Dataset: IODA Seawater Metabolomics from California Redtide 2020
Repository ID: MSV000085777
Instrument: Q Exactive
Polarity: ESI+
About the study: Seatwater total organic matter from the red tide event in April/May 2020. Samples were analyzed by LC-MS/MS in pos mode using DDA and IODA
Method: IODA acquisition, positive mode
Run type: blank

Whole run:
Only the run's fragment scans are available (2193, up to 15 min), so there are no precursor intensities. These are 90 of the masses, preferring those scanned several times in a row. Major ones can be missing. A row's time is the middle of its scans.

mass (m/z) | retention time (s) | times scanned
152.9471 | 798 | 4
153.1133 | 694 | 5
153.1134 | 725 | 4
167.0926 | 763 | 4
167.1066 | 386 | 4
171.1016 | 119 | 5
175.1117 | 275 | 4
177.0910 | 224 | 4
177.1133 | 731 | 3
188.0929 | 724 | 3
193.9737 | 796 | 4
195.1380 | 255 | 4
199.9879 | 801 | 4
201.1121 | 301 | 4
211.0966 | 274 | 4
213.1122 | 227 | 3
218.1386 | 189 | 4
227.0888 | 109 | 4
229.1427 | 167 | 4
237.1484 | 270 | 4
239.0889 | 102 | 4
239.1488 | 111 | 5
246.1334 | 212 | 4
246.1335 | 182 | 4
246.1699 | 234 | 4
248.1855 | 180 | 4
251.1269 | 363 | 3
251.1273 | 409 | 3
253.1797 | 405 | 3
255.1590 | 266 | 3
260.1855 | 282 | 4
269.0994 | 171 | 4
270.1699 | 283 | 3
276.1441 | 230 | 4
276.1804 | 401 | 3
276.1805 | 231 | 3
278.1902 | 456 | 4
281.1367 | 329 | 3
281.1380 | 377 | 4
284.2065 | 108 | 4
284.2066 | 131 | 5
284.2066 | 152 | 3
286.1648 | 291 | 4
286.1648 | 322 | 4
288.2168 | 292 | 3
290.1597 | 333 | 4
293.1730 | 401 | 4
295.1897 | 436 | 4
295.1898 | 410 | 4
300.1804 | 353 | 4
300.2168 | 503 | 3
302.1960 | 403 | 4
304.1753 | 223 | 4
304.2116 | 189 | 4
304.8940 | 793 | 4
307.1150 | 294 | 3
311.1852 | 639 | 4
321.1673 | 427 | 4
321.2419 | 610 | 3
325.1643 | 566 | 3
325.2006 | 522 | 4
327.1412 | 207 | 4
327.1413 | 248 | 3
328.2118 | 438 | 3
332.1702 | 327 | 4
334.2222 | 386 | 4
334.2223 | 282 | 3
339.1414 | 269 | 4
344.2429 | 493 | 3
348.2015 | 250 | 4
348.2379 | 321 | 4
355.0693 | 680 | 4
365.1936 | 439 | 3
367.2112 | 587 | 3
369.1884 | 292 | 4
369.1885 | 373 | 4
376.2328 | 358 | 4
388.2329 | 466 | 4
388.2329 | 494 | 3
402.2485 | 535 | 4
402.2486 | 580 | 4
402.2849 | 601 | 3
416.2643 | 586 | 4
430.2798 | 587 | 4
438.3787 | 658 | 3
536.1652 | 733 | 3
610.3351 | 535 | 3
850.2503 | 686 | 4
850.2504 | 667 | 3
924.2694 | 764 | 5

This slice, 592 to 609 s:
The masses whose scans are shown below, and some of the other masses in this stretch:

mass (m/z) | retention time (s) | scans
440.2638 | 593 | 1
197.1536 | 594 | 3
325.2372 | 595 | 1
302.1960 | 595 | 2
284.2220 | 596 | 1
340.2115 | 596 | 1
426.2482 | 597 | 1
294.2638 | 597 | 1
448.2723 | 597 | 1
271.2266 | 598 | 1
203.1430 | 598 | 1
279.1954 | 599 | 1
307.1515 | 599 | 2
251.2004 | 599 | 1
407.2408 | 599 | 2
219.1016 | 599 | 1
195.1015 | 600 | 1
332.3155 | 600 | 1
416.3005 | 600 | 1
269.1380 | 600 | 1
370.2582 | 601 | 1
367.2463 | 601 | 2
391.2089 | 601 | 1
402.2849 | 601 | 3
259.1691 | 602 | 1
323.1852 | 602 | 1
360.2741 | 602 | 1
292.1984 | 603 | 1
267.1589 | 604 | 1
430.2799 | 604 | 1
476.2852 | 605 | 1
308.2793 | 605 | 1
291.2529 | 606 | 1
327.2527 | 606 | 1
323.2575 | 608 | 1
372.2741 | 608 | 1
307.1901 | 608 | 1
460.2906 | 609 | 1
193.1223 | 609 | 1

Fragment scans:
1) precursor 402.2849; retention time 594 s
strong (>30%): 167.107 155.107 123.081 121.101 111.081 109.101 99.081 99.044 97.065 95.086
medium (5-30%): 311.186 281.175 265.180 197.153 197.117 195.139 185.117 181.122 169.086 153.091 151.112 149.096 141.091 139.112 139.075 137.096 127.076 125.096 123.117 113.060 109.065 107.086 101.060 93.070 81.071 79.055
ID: Assigned product ions: 167.107 C10H15O2+, 155.107 C9H15O2+, 97.065 C6H9O+, 95.086 C7H11+. C21H40NO6+; most likely C21H36O6 as [M+NH4]+. No structure assigned. Estimated probability 0.84.

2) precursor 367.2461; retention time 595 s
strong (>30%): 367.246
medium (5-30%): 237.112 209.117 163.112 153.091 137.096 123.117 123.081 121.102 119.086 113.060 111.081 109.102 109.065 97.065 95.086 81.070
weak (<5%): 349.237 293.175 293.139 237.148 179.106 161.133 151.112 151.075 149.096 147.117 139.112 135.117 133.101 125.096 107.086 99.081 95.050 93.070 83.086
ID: Mass differences fit H2O to 349.237. Formula candidates: C21H35O5+, score 0.83. Assuming C21H35O5+: assigned ions: 237.112 C13H17O4+, 209.117 C12H17O3+, 109.102 C8H13+. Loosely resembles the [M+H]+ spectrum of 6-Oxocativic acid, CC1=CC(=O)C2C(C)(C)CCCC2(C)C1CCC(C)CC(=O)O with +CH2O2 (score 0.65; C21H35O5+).

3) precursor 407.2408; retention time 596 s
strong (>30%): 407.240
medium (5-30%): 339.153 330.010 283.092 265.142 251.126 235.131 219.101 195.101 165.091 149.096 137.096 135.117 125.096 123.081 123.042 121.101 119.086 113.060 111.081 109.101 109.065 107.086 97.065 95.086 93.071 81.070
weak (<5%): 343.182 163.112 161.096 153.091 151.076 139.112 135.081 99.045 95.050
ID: Comes out with scan 1, and the two masses fit one molecule, C21H36O6, as [M+NH4]+ there and [M+Na]+ here. The ion is then C21H36NaO6+.

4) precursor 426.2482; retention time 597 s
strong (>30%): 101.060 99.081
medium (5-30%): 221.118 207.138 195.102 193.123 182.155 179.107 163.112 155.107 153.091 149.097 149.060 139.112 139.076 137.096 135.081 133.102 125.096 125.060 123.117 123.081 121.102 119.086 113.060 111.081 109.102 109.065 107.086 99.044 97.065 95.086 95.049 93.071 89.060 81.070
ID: C22H36NO7+; most likely C22H32O7 as [M+NH4]+. No structure assigned. Estimated probability 0.85.

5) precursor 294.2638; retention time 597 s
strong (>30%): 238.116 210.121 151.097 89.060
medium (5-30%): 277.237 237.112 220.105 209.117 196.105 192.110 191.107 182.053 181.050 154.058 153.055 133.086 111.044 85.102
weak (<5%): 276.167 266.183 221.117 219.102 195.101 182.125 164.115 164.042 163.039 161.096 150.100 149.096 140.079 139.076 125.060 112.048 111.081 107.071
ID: Mass differences fit NH3 to 277.237. Fragment formulas: 277.237 C15H33O4+, 151.097 C6H15O4+, 85.102 C6H13+. C15H36NO4+; most likely C15H32O4 as [M+NH4]+. No structure assigned. Some main peaks are unassigned, so the spectrum may be mixed.

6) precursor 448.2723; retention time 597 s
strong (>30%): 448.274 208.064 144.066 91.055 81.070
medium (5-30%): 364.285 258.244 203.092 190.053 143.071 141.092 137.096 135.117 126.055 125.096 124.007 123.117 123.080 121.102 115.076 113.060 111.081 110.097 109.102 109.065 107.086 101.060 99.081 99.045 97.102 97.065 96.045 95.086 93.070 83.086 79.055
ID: Fragments with one fitting formula: 144.066 C6H10NO3+, 95.086 C7H11+, 91.055 C7H7+, 81.070 C6H9+, 79.055 C6H7+. Formula candidates: C22H42NO6S+, score 0.50.

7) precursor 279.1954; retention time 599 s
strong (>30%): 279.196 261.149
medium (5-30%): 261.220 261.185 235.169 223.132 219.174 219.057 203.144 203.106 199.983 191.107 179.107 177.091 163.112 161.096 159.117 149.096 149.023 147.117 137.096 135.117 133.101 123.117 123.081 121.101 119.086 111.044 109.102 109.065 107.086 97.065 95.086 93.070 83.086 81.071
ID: Mass differences fit H2O to 261.185, C2H4O2 to 219.174. Peaks explained: 177.091 C11H13O2+, 149.096 C10H13O+, 109.102 C8H13+, 95.086 C7H11+. C17H27O3+; most likely C17H26O3 as [M+H]+. No structure assigned. Estimated probability 0.83.

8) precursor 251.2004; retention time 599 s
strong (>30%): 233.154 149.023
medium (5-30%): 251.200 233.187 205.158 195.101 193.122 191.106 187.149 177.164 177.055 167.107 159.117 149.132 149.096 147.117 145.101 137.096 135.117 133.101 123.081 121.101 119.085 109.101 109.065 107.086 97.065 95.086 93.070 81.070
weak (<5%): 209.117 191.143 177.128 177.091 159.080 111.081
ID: Assigned ions: 187.149 C14H19+, 149.096 C10H13O+, 135.117 C10H15+, 109.065 C7H9O+, 107.086 C8H11+, 95.086 C7H11+. Ion formula C16H27O2+; adduct and structure open.

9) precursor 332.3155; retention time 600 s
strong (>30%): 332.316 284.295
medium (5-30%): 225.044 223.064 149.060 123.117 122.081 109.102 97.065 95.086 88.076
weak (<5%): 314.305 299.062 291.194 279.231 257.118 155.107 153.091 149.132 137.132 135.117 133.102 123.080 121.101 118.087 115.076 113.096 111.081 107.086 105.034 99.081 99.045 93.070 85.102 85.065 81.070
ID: Fragments with one fitting formula: 123.117 C9H15+, 122.081 C4H12NO3+, 109.102 C8H13+, 95.086 C7H11+, 88.076 C4H10NO+.

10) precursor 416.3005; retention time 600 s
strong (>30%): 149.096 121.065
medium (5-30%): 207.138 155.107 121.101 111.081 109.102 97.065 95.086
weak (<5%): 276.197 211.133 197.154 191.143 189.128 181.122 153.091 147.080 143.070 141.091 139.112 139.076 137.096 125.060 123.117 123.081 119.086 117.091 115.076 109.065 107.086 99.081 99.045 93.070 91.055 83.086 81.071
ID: Assigned product ions: 149.096 C10H13O+, 121.065 C8H9O+. Tentative composition C22H42NO6+. Estimated probability 0.67.

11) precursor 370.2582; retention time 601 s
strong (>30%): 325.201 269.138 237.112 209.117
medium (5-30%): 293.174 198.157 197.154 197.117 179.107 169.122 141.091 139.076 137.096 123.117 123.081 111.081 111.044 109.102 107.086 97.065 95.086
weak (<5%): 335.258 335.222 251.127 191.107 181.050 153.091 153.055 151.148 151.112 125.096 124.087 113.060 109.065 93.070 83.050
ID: Mass differences fit C2H7N to 325.201. Tentative composition C20H36NO5+. Estimated probability 0.58.

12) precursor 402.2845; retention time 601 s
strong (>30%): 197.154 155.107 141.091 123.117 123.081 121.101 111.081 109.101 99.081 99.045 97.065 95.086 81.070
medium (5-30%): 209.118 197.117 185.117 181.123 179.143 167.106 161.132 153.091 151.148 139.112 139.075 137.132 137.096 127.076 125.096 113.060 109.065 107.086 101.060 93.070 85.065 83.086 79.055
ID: Fragments: 197.154 C12H21O2+, 97.065 C6H9O+, 95.086 C7H11+. C21H40NO6+; most likely C21H36O6 as [M+NH4]+. No structure assigned. Estimated probability 0.85.

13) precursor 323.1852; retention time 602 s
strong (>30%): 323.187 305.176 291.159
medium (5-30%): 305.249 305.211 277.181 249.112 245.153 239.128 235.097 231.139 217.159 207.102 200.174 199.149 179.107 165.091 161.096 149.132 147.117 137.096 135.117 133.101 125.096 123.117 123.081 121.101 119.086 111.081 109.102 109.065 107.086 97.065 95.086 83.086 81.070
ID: Fragment formulas: 305.176 C18H25O4+, 291.159 C17H23O4+, 249.112 C14H17O4+, 239.128 C13H19O4+, 109.102 C8H13+, 95.086 C7H11+. Ion formula C18H27O5+; adduct and structure open. Estimated probability 0.96.

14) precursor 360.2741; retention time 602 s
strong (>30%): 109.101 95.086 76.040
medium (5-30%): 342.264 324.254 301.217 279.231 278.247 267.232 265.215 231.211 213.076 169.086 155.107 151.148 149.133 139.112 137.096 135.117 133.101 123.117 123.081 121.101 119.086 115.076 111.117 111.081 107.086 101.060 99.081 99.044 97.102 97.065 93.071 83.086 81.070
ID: Peaks explained: 109.101 C8H13+, 95.086 C7H11+, 76.040 C2H6NO2+. C19H38NO5+; most likely C19H37NO5 as [M+H]+. No structure assigned. Estimated probability 0.99.

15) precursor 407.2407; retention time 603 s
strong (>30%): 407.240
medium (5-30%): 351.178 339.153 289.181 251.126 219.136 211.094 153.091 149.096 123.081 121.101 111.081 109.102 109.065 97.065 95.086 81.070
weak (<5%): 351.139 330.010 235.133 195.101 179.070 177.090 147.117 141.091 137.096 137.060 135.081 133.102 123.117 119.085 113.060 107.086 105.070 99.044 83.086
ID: Comes out with scan 1, and together they fit one molecule, C21H36O6, as [M+NH4]+ there and [M+Na]+ here. So this ion is probably C21H36NaO6+.

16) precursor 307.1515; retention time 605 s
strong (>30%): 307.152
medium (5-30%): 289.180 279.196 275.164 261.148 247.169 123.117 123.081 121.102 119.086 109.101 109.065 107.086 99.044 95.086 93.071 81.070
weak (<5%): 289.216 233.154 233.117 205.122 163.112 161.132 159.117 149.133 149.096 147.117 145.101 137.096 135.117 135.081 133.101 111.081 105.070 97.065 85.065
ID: Assigned product ions: 99.044 C5H7O2+, 95.086 C7H11+. C15H24NaO5+; most likely C15H24O5 as [M+Na]+. No structure assigned. Estimated probability 0.91.
Possible structures for C15H24O5 [M+Na]+ (probability): 0.10 CC1CCC2C(C)C(O)OC3OCC4(C)CC1C32OO4; 0.07 CC1CCC2C(C)CCC3C(C)C(=O)OC(O1)C23OO; 0.83 something else

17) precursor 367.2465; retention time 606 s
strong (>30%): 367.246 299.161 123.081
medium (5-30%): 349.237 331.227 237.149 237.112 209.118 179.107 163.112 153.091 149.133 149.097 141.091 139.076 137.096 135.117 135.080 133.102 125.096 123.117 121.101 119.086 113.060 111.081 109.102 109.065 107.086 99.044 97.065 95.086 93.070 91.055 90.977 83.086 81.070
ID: Mass differences fit H2O to 349.237, 2 H2O to 331.227. Fragments with one fitting formula: 109.102 C8H13+, 107.086 C8H11+, 95.086 C7H11+, 93.070 C7H9+, 81.070 C6H9+.

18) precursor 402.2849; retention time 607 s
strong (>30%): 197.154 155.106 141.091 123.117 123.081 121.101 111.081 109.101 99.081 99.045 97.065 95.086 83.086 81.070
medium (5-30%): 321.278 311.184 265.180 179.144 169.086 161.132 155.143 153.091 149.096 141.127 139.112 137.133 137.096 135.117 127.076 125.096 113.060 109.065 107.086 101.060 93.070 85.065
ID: Peaks explained: 197.154 C12H21O2+, 123.117 C9H15+, 97.065 C6H9O+, 95.086 C7H11+. C21H40NO6+; most likely C21H36O6 as [M+NH4]+. No structure assigned. Estimated probability 0.85.

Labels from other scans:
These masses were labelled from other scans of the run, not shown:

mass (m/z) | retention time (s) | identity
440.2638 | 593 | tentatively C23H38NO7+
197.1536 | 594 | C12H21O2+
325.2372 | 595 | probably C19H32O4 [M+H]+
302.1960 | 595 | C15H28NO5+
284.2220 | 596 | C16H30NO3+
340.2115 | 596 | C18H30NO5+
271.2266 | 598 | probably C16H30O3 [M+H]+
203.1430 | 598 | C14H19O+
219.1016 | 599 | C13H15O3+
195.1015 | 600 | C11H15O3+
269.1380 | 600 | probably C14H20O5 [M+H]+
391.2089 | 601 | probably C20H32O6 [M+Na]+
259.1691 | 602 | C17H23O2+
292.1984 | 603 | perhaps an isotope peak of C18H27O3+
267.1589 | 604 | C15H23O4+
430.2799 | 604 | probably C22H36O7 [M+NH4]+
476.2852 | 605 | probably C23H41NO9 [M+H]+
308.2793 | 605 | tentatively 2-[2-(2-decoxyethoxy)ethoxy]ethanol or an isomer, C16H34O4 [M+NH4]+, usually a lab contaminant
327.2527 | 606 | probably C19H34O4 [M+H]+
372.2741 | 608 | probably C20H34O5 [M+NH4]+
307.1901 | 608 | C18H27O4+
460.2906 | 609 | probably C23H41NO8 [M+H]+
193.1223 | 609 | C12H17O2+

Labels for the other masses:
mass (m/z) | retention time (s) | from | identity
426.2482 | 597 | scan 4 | probably C22H32O7 [M+NH4]+
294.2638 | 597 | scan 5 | probably C15H32O4 [M+NH4]+ (the spectrum may be mixed)
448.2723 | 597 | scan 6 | unlabelled
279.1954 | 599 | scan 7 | probably C17H26O3 [M+H]+
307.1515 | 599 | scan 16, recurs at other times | probably C15H24O5 [M+Na]+ (perhaps background, or a peak's tail)
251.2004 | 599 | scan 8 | probably C16H27O2+
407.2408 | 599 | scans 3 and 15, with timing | probably [M+Na]+ of the molecule that gives 402.2849 (C21H36O6)
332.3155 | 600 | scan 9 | unlabelled
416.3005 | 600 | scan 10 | tentatively C22H42NO6+
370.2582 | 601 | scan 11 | tentatively C20H36NO5+
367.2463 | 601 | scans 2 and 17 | unlabelled
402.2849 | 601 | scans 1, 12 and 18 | probably C21H36O6 [M+NH4]+
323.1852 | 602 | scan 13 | C18H27O5+
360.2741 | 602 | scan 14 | probably C19H37NO5 [M+H]+
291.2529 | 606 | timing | probably [M+H]+ of the molecule that gives 308.2793 (tentatively 2-[2-(2-decoxyethoxy)ethoxy]ethanol or an isomer), usually a lab contaminant
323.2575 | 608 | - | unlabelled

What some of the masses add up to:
- At 601 s, 2 masses probably come from one molecule, C21H36O6: 402.2849 [M+NH4]+ and 407.2408 [M+Na]+.
- At 605 s, 2 masses probably come from one molecule, tentatively 2-[2-(2-decoxyethoxy)ethoxy]ethanol or an isomer (C16H34O4), usually a lab contaminant: 308.2793 [M+NH4]+ and 291.2529 [M+H]+.